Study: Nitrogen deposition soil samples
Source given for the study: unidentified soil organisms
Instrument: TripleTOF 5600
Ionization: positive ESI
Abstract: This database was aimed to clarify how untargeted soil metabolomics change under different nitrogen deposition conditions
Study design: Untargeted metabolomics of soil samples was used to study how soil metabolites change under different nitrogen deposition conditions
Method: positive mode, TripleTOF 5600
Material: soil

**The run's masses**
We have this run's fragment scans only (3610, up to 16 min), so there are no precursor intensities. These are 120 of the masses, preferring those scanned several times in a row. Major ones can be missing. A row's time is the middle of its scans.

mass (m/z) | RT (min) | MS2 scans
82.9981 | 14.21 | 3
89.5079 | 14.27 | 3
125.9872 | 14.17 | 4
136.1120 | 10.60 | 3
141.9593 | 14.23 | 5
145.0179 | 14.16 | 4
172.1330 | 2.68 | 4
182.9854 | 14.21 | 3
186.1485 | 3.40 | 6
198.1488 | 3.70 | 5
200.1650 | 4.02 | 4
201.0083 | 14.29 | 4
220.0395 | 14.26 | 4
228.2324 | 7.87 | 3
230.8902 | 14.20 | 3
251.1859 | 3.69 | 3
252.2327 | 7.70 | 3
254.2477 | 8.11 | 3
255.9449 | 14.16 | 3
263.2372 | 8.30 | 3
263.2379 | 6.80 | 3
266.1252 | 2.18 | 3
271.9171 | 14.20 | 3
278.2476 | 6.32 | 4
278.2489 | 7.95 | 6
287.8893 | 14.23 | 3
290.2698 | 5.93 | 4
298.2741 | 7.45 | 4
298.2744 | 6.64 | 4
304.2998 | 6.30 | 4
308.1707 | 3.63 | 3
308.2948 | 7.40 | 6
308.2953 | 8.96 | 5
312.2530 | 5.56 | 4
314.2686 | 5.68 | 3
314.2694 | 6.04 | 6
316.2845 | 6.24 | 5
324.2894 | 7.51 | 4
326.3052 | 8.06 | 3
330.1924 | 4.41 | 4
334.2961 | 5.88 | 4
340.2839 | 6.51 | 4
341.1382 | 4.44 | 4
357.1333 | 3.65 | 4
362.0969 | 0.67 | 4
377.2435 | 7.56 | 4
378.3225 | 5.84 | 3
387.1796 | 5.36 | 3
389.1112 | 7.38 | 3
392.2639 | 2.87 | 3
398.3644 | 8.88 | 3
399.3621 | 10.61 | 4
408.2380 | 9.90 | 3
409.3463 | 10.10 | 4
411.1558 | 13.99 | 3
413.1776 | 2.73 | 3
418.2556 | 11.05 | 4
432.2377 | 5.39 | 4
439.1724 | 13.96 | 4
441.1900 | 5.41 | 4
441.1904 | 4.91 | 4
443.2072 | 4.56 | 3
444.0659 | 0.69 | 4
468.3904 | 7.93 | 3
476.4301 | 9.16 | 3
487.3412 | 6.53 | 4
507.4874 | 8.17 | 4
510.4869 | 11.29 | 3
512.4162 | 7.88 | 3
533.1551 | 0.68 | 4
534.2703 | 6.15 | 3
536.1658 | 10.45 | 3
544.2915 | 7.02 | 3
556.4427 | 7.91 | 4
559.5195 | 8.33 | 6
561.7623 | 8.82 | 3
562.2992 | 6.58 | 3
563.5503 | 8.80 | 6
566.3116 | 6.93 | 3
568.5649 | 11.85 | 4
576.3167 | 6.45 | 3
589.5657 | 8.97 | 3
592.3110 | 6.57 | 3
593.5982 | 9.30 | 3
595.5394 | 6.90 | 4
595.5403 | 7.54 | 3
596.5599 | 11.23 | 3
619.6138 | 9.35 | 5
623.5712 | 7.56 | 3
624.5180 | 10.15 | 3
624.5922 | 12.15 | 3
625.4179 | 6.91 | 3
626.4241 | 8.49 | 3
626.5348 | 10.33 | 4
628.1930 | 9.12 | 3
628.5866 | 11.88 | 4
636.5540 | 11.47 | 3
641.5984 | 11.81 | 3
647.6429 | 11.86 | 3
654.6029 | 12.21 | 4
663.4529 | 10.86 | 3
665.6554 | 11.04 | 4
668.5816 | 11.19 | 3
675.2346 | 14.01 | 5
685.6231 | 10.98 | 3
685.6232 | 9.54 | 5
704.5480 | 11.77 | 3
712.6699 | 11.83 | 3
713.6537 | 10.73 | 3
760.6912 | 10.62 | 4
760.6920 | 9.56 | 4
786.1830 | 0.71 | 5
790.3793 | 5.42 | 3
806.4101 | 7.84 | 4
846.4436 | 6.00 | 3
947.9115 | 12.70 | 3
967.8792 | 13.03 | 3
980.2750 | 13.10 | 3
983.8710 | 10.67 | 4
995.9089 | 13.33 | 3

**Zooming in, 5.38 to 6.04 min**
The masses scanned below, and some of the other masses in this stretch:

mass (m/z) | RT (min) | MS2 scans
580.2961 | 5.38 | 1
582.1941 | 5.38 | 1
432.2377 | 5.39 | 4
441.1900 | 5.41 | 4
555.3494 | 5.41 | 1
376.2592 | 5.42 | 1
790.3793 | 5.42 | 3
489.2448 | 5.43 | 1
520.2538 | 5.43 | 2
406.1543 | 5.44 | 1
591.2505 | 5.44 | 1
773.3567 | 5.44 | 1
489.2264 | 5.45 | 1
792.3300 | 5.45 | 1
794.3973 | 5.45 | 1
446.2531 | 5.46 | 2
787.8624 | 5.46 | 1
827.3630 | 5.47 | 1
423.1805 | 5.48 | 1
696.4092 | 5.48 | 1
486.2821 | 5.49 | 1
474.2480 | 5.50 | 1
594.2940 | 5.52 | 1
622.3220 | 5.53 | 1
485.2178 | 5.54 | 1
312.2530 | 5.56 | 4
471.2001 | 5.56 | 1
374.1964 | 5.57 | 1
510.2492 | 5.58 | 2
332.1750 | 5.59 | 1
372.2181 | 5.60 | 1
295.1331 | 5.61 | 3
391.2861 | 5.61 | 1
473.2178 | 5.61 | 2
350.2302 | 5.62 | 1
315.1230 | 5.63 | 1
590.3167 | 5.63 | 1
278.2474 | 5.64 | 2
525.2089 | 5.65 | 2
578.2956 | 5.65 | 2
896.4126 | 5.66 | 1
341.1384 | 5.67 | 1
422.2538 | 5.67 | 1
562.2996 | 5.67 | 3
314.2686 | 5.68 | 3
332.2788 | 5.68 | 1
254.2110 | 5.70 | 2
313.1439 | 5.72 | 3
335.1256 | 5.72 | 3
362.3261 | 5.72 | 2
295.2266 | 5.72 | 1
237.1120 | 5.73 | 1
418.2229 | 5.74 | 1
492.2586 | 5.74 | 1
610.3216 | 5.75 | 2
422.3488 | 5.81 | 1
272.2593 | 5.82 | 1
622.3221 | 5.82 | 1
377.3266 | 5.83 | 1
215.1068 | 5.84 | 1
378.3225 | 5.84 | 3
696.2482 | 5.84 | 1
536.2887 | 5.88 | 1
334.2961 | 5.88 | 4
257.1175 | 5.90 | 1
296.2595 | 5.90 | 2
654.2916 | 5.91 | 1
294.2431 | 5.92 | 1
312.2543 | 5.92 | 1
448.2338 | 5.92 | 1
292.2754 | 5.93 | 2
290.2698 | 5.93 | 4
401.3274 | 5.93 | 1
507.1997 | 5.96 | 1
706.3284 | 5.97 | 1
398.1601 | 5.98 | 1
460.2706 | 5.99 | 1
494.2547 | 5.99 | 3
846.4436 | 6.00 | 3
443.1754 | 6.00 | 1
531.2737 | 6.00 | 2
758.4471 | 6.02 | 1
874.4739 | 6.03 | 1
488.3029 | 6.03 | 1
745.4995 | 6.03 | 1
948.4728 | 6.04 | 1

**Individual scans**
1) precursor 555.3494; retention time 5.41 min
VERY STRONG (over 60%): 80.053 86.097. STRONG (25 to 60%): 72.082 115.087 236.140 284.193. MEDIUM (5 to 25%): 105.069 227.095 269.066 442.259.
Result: Fragments with one fitting formula: 115.087 C5H11N2O+, 86.097 C5H12N+, 72.082 C4H10N+. Possible markers: 86.097 (leucine or isoleucine immonium). No confident formula. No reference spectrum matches.

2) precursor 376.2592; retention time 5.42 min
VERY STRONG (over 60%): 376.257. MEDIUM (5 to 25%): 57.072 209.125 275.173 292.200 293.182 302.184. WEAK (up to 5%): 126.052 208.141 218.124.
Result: [M+H]+ of C21H33N3O3; best candidate, uncertain: CC(C)(C)C(=O)Nc1cc(NC(=O)C(C)(C)C)cc(NC(=O)C(C)(C)C)c1. Likely class: Benzene and substituted derivatives.
Structure candidates for C21H33N3O3 [M+H]+, most likely first: 69% CC(C)(C)C(=O)Nc1cc(NC(=O)C(C)(C)C)cc(NC(=O)C(C)(C)C)c1; 31% not listed
Assigned peaks: 275.173 = C16H23N2O2+; 292.200 = C16H26N3O2+ loss of C5H8O; 302.184 = C17H24N3O2+ loss of C4H10O; 376.257 = C21H34N3O3+ (precursor)

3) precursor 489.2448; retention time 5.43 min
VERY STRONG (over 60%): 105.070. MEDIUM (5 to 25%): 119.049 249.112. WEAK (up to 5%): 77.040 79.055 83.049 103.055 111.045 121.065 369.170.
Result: Fragments with one fitting formula: 105.070 C8H9+. Tentative formulas, best first: C25H38NaO8+, score 0.10. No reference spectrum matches.

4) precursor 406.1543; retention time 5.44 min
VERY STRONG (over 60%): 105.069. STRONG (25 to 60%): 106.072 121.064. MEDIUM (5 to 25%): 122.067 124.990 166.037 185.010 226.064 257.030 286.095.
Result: No confident formula. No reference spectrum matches.

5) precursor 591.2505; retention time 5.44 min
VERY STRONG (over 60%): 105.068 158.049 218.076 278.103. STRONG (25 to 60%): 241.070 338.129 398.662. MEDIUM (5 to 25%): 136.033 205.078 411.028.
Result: Formula C33H35FN2O7 ([M+H]+), rings plus double bonds: 17. No structure assigned.
Assigned peaks: 105.068 = C8H9+; 205.078 = C11H10FN2O+

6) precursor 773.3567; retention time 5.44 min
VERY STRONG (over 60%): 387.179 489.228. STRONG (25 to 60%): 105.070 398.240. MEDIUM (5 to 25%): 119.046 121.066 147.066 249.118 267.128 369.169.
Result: Fragments with one fitting formula: 121.066 C8H9O+, 105.070 C8H9+. No confident formula. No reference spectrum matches.

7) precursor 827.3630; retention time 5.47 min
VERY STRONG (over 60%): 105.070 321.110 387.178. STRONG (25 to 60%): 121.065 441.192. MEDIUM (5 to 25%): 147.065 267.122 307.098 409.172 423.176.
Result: Tentative composition C44H55N6O6S2+.
Assigned peaks: 105.070 = C8H9+; 121.065 = C8H9O+; 147.065 = C6H11O4+

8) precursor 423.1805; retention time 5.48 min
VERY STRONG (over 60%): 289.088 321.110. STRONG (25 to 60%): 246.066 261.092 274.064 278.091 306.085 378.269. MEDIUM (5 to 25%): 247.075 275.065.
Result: C25H27O6+; most likely C25H26O6 as [M+H]+. No structure assigned.
Assigned peaks: 247.075 = C17H11O2+; 261.092 = C18H13O2+; 289.088 = C19H13O3+; 321.110 = C20H17O4+

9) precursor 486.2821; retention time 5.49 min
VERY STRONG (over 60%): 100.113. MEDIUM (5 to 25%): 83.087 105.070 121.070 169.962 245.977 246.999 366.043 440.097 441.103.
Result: Fragments with one fitting formula: 105.070 C8H9+, 100.113 C6H14N+. No confident formula. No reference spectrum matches.

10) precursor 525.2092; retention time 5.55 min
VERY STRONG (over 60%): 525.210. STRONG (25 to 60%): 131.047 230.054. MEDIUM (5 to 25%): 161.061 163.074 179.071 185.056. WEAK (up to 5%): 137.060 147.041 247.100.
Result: C27H34NaO9+; most likely C27H34O9 as [M+Na]+. No structure assigned. This ion alone may not settle the call.
Assigned peaks: 131.047 = C7H8NaO+; 137.060 = C8H9O2+; 147.041 = C7H8NaO2+; 161.061 = C10H9O2+; 179.071 = C10H11O3+; 185.056 = C10H10NaO2+; 525.210 = C27H34NaO9+ (precursor)

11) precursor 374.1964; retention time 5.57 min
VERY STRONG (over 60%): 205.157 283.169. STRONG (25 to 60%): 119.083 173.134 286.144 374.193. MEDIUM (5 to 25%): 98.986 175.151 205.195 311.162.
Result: No confident formula. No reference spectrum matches.

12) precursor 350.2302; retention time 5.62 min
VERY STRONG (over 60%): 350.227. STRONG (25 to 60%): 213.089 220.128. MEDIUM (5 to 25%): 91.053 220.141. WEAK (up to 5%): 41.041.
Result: Tentative composition C18H33NNaO4+. This ion alone may not settle the call.

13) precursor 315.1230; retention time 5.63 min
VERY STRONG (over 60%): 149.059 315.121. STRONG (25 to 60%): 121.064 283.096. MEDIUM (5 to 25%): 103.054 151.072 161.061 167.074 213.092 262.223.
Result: C18H19O5+; most likely C18H18O5 as [M+H]+. No structure assigned.
Structure candidates for C18H18O5 [M+H]+, most likely first: 12% COc1ccc2c(c1)OC1c3cc(OC)c(OC)cc3OCC21; 8% 3,9,10-trimethoxypterocarpan, COc1ccc2c(c1)OCC1c3ccc(OC)c(OC)c3OC21; 80% not listed
Assigned peaks: 103.054 = C8H7+; 121.064 = C8H9O+; 149.059 = C9H9O2+; 213.092 = C14H13O2+; 283.096 = C17H15O4+ loss of CH4O; 315.121 = C18H19O5+ (precursor)

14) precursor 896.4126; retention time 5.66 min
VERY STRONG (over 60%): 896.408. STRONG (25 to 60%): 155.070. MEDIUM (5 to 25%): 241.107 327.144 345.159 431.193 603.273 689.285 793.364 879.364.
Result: Tentative composition C40H66NO21+. This scan alone may not settle the call.
Assigned peaks: 155.070 = C8H11O3+; 241.107 = C12H17O5+; 327.144 = C16H23O7+; 431.193 = C20H31O10+; 689.285 = C28H49O19+; 793.364 = C33H61O21+; 896.408 = C40H66NO21+ (precursor)

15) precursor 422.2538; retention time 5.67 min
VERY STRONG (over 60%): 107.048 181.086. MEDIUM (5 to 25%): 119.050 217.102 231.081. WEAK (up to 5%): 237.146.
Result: C23H36NO6+; most likely C23H32O6 as [M+NH4]+. No structure assigned.
Assigned peaks: 107.048 = C7H7O+; 119.050 = C8H7O+; 181.086 = C10H13O3+; 217.102 = C17H13+; 231.081 = C17H11O+

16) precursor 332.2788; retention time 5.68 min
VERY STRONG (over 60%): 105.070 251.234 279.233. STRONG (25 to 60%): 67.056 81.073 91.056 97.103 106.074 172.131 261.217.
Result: Tentative composition C18H38NO4+.

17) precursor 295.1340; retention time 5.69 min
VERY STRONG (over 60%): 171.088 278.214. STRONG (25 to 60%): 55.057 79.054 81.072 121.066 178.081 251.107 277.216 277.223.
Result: Tentative composition C19H19O3+. This scan alone may not settle the call. Some main peaks are unassigned, so the spectrum may be mixed.

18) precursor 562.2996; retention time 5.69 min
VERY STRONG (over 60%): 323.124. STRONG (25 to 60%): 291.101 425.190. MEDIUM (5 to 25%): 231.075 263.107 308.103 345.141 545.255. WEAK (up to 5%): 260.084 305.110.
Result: Tentative composition C30H44NO9+.

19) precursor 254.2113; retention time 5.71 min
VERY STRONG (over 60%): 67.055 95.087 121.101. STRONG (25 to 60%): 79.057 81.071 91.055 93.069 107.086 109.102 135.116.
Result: The ion is C15H28NO2+.
Assigned peaks: 67.055 = C5H7+; 81.071 = C6H9+; 91.055 = C7H7+; 93.069 = C7H9+; 95.087 = C7H11+; 107.086 = C8H11+; 109.102 = C8H13+; 121.101 = C9H13+; 135.116 = C10H15+

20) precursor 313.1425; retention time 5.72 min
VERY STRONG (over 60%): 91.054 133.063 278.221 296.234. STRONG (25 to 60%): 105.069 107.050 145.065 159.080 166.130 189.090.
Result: Tentative composition C19H21O4+. Some main peaks are unassigned, so the spectrum may be mixed.

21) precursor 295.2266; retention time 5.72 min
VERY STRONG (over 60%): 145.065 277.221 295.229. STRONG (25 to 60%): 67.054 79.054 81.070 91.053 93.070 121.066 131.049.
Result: The ion is C18H31O3+.

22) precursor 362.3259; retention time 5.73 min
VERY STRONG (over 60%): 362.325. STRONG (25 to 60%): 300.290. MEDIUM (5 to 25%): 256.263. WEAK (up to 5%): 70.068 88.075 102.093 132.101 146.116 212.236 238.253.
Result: Tentatively CCCCCCCCCCCCN(CCOCCO)CCOCCO or a related isomer (C20H43NO4, [M+H]+). Likely class: Organonitrogen compounds.
Assigned peaks: 88.075 = C4H10NO+; 132.101 = C6H14NO2+; 146.116 = C7H16NO2+; 212.236 = C14H30N+; 256.263 = C16H34NO+; 300.290 = C18H38NO2+ loss of C2H6O2; 362.325 = C20H44NO4+ (precursor)

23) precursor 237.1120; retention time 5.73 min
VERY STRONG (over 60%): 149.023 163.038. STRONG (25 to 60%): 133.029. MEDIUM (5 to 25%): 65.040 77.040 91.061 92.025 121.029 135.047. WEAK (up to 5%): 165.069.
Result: C13H17O4+; most likely C13H16O4 as [M+H]+. No structure assigned. Likely class: Benzene and substituted derivatives.
Structure candidates for C13H16O4 [M+H]+, most likely first: 34% Butyl methyl phthalate, CCCCOC(=O)c1ccccc1C(=O)OC; 66% not listed
Assigned peaks: 77.040 = C6H5+; 121.029 = C7H5O2+; 133.029 = C8H5O2+; 149.023 = C8H5O3+ loss of C5H12O; 163.038 = C9H7O3+ loss of C4H10O; 165.069 = C13H9+

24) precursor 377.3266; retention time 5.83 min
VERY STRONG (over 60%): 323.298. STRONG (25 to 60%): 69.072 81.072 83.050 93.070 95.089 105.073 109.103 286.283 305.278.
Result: Fragments with one fitting formula: 93.070 C7H9+. No confident formula. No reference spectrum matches.

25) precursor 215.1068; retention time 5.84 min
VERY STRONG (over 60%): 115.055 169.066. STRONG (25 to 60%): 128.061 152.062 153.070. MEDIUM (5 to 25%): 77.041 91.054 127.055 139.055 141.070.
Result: C14H15O2+; most likely C14H14O2 as [M+H]+. No structure assigned.
Assigned peaks: 91.054 = C7H7+; 115.055 = C9H7+; 127.055 = C10H7+ loss of C4H8O2; 139.055 = C11H7+ loss of C3H8O2; 141.070 = C11H9+ loss of C3H6O2; 153.070 = C12H9+ loss of C2H6O2; 169.066 = C12H9O+ loss of C2H6O

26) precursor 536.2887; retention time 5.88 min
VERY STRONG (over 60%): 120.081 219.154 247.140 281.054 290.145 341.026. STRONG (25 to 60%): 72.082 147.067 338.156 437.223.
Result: Fragments with one fitting formula: 120.081 C8H10N+, 72.082 C4H10N+. Possible markers: 120.081 (phenylalanine immonium). No confident formula. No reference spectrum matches.

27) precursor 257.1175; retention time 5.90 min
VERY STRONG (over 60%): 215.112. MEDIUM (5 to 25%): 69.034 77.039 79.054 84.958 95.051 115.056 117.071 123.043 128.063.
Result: Tentative composition C16H17O3+.

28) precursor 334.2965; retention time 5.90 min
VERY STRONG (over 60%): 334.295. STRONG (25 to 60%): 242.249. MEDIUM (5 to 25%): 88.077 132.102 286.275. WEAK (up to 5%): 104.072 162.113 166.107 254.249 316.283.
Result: C18H40NO4+; most likely C18H39NO4 as [M+H]+. No structure assigned.
Structure candidates for C18H39NO4 [M+H]+, most likely first: 12% CCCCCCCCCCCC[N+]([O-])(CCO)CCOCCO (in silico); 12% 3-[2,3-dihydroxypropyl(dodecyl)amino]propane-1,2-diol, CCCCCCCCCCCCN(CC(O)CO)CC(O)CO; 76% not listed
Assigned peaks: 88.077 = C4H10NO+; 104.072 = C4H10NO2+; 132.102 = C6H14NO2+; 162.113 = C7H16NO3+; 166.107 = C6H16NO4+; 242.249 = C15H32NO+ loss of C3H8O3; 254.249 = C16H32NO+; 286.275 = C17H36NO2+ loss of CH4O2; 316.283 = C18H38NO3+ loss of H2O; 334.295 = C18H40NO4+ (precursor)

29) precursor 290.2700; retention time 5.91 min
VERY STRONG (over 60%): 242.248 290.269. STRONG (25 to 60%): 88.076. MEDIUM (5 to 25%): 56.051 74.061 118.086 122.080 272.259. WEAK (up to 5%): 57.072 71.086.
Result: C16H36NO3+; most likely C16H35NO3 as [M+H]+. No structure assigned. Likely class: Organonitrogen compounds. This scan alone may not settle the call.
Structure candidates for C16H35NO3 [M+H]+, most likely first: 44% N,N-bis(2-hydroxyethyl)dodecan-1-amine oxide, CCCCCCCCCCCC[N+]([O-])(CCO)CCO; 56% not listed
Assigned peaks: 74.061 = C3H8NO+; 88.076 = C4H10NO+; 118.086 = C5H12NO2+; 122.080 = C4H12NO3+; 242.248 = C15H32NO+ loss of CH4O2; 272.259 = C16H34NO2+ loss of H2O; 290.269 = C16H36NO3+ (precursor)

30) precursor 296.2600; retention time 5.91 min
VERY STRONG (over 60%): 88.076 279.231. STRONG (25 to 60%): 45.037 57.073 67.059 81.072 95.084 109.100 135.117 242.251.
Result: Tentative composition C18H34NO2+.

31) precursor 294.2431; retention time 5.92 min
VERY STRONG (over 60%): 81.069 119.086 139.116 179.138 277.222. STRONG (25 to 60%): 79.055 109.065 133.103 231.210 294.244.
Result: Tentative composition C18H32NO2+.
Assigned peaks: 79.055 = C6H7+; 81.069 = C6H9+; 109.065 = C7H9O+; 119.086 = C9H11+; 133.103 = C10H13+; 231.210 = C17H27+ loss of CH5NO2; 294.244 = C18H32NO2+ (precursor)

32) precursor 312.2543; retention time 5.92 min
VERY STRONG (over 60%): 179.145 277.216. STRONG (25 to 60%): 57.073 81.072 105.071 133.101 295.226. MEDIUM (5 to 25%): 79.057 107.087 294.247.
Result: The ion is C18H34NO3+.
Assigned peaks: 105.071 = C8H9+; 107.087 = C8H11+; 133.101 = C10H13+; 277.216 = C18H29O2+ loss of H2O + NH3; 295.226 = C18H31O3+ loss of NH3

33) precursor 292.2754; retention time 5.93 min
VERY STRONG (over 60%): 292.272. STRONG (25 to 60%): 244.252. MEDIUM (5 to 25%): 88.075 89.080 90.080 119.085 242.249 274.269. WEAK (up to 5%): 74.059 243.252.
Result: Fragments with one fitting formula: 88.075 C4H10NO+, 74.059 C3H8NO+. No confident formula. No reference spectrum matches.

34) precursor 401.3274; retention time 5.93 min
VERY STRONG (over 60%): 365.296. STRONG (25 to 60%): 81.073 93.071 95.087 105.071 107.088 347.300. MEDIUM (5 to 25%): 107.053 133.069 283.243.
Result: Fragments with one fitting formula: 95.087 C7H11+, 93.071 C7H9+. No confident formula. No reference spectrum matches.

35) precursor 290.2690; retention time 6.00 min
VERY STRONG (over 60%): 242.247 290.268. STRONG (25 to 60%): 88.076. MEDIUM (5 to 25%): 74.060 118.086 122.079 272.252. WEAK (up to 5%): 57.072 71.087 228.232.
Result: C16H36NO3+; most likely C16H35NO3 as [M+H]+. No structure assigned. Likely class: Organonitrogen compounds.
Structure candidates for C16H35NO3 [M+H]+, most likely first: 49% N,N-bis(2-hydroxyethyl)dodecan-1-amine oxide, CCCCCCCCCCCC[N+]([O-])(CCO)CCO; 51% not listed
Assigned peaks: 74.060 = C3H8NO+; 88.076 = C4H10NO+; 118.086 = C5H12NO2+; 242.247 = C15H32NO+ loss of CH4O2; 290.268 = C16H36NO3+ (precursor)

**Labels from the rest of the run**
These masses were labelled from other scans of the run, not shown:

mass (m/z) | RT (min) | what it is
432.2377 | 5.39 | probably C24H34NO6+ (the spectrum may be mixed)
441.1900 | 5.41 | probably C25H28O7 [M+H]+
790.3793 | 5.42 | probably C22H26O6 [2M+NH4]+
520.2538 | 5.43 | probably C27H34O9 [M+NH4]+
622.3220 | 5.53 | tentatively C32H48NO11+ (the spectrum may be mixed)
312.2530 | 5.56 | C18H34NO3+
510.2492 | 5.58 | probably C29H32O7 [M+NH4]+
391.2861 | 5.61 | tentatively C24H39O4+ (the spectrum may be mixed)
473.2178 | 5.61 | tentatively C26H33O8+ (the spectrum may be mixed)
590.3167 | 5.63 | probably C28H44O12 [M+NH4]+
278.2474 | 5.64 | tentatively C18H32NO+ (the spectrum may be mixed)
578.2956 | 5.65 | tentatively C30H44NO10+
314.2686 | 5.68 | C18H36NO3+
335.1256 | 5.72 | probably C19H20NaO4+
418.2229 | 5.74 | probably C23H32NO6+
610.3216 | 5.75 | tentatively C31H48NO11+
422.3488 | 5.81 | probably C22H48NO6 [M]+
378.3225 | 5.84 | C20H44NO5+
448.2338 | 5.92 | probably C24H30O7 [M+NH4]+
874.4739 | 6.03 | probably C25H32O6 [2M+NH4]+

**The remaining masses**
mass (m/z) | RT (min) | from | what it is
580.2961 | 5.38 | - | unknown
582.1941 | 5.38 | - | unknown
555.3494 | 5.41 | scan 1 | unknown
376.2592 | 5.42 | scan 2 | tentatively CC(C)(C)C(=O)Nc1cc(NC(=O)C(C)(C)C)cc(NC(=O)C(C)(C)C)c1, C21H33N3O3 [M+H]+, usually a lab contaminant
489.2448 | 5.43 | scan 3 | unknown
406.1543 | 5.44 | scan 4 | unknown
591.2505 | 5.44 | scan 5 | probably C33H35FN2O7 [M+H]+
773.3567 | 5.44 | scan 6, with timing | probably [2M+H]+ of the molecule that gives 790.3793 (C22H26O6)
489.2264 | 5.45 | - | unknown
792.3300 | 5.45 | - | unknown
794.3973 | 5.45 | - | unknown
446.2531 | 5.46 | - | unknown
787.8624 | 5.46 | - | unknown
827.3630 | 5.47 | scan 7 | tentatively C44H55N6O6S2+
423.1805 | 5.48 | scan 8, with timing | probably [M+H-H2O]+ of the molecule that gives 441.1900 (C25H28O7)
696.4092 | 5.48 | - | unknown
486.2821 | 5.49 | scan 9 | unknown
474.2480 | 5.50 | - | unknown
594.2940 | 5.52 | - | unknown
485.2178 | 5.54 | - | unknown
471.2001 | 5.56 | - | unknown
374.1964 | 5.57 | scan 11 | unknown
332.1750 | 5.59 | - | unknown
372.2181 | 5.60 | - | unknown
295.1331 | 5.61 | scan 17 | tentatively C19H19O3+ (the spectrum may be mixed)
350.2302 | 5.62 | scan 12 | tentatively C18H33NNaO4+
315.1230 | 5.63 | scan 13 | probably C18H18O5 [M+H]+
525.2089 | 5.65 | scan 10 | probably C27H34O9 [M+Na]+
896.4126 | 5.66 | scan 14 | tentatively C40H66NO21+
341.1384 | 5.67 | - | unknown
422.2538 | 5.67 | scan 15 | probably C23H32O6 [M+NH4]+
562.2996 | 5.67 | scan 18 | tentatively C30H44NO9+
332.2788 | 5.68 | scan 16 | tentatively C18H38NO4+
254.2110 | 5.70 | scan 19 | C15H28NO2+
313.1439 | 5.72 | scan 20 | tentatively C19H21O4+ (the spectrum may be mixed)
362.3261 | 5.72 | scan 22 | tentatively CCCCCCCCCCCCN(CCOCCO)CCOCCO or an isomer, C20H43NO4 [M+H]+, usually a lab contaminant
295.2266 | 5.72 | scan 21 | probably C18H31O3+
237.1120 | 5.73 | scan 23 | probably C13H16O4 [M+H]+
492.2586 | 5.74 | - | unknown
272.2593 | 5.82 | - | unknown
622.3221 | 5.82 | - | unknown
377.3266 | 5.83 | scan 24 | unknown
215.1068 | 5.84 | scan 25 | probably C14H14O2 [M+H]+
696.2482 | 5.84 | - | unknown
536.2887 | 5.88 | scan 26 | unknown
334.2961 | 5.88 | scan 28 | probably C18H39NO4 [M+H]+
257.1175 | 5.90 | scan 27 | tentatively C16H17O3+
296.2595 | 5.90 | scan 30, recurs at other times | tentatively C18H34NO2+ (perhaps background, or a peak's tail)
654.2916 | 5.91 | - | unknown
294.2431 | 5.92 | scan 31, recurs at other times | tentatively C18H32NO2+ (perhaps background, or a peak's tail)
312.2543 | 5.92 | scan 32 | C18H34NO3+
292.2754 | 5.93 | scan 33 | unknown
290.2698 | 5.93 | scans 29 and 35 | probably C16H35NO3 [M+H]+
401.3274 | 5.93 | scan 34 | unknown
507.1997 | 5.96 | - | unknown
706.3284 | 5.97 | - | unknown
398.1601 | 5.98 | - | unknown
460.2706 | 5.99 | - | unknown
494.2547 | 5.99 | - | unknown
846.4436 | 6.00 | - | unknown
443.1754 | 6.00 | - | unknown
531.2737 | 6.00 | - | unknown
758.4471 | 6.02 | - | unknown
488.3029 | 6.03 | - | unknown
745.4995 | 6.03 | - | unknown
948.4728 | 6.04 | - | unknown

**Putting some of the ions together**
- At 5.41 min, 2 masses probably come from one molecule, C25H28O7: 441.1900 [M+H]+ and 423.1805 [M+H-H2O]+.
- At 5.42 min, 2 masses probably come from one molecule, C22H26O6: 790.3793 [2M+NH4]+ and 773.3567 [2M+H]+.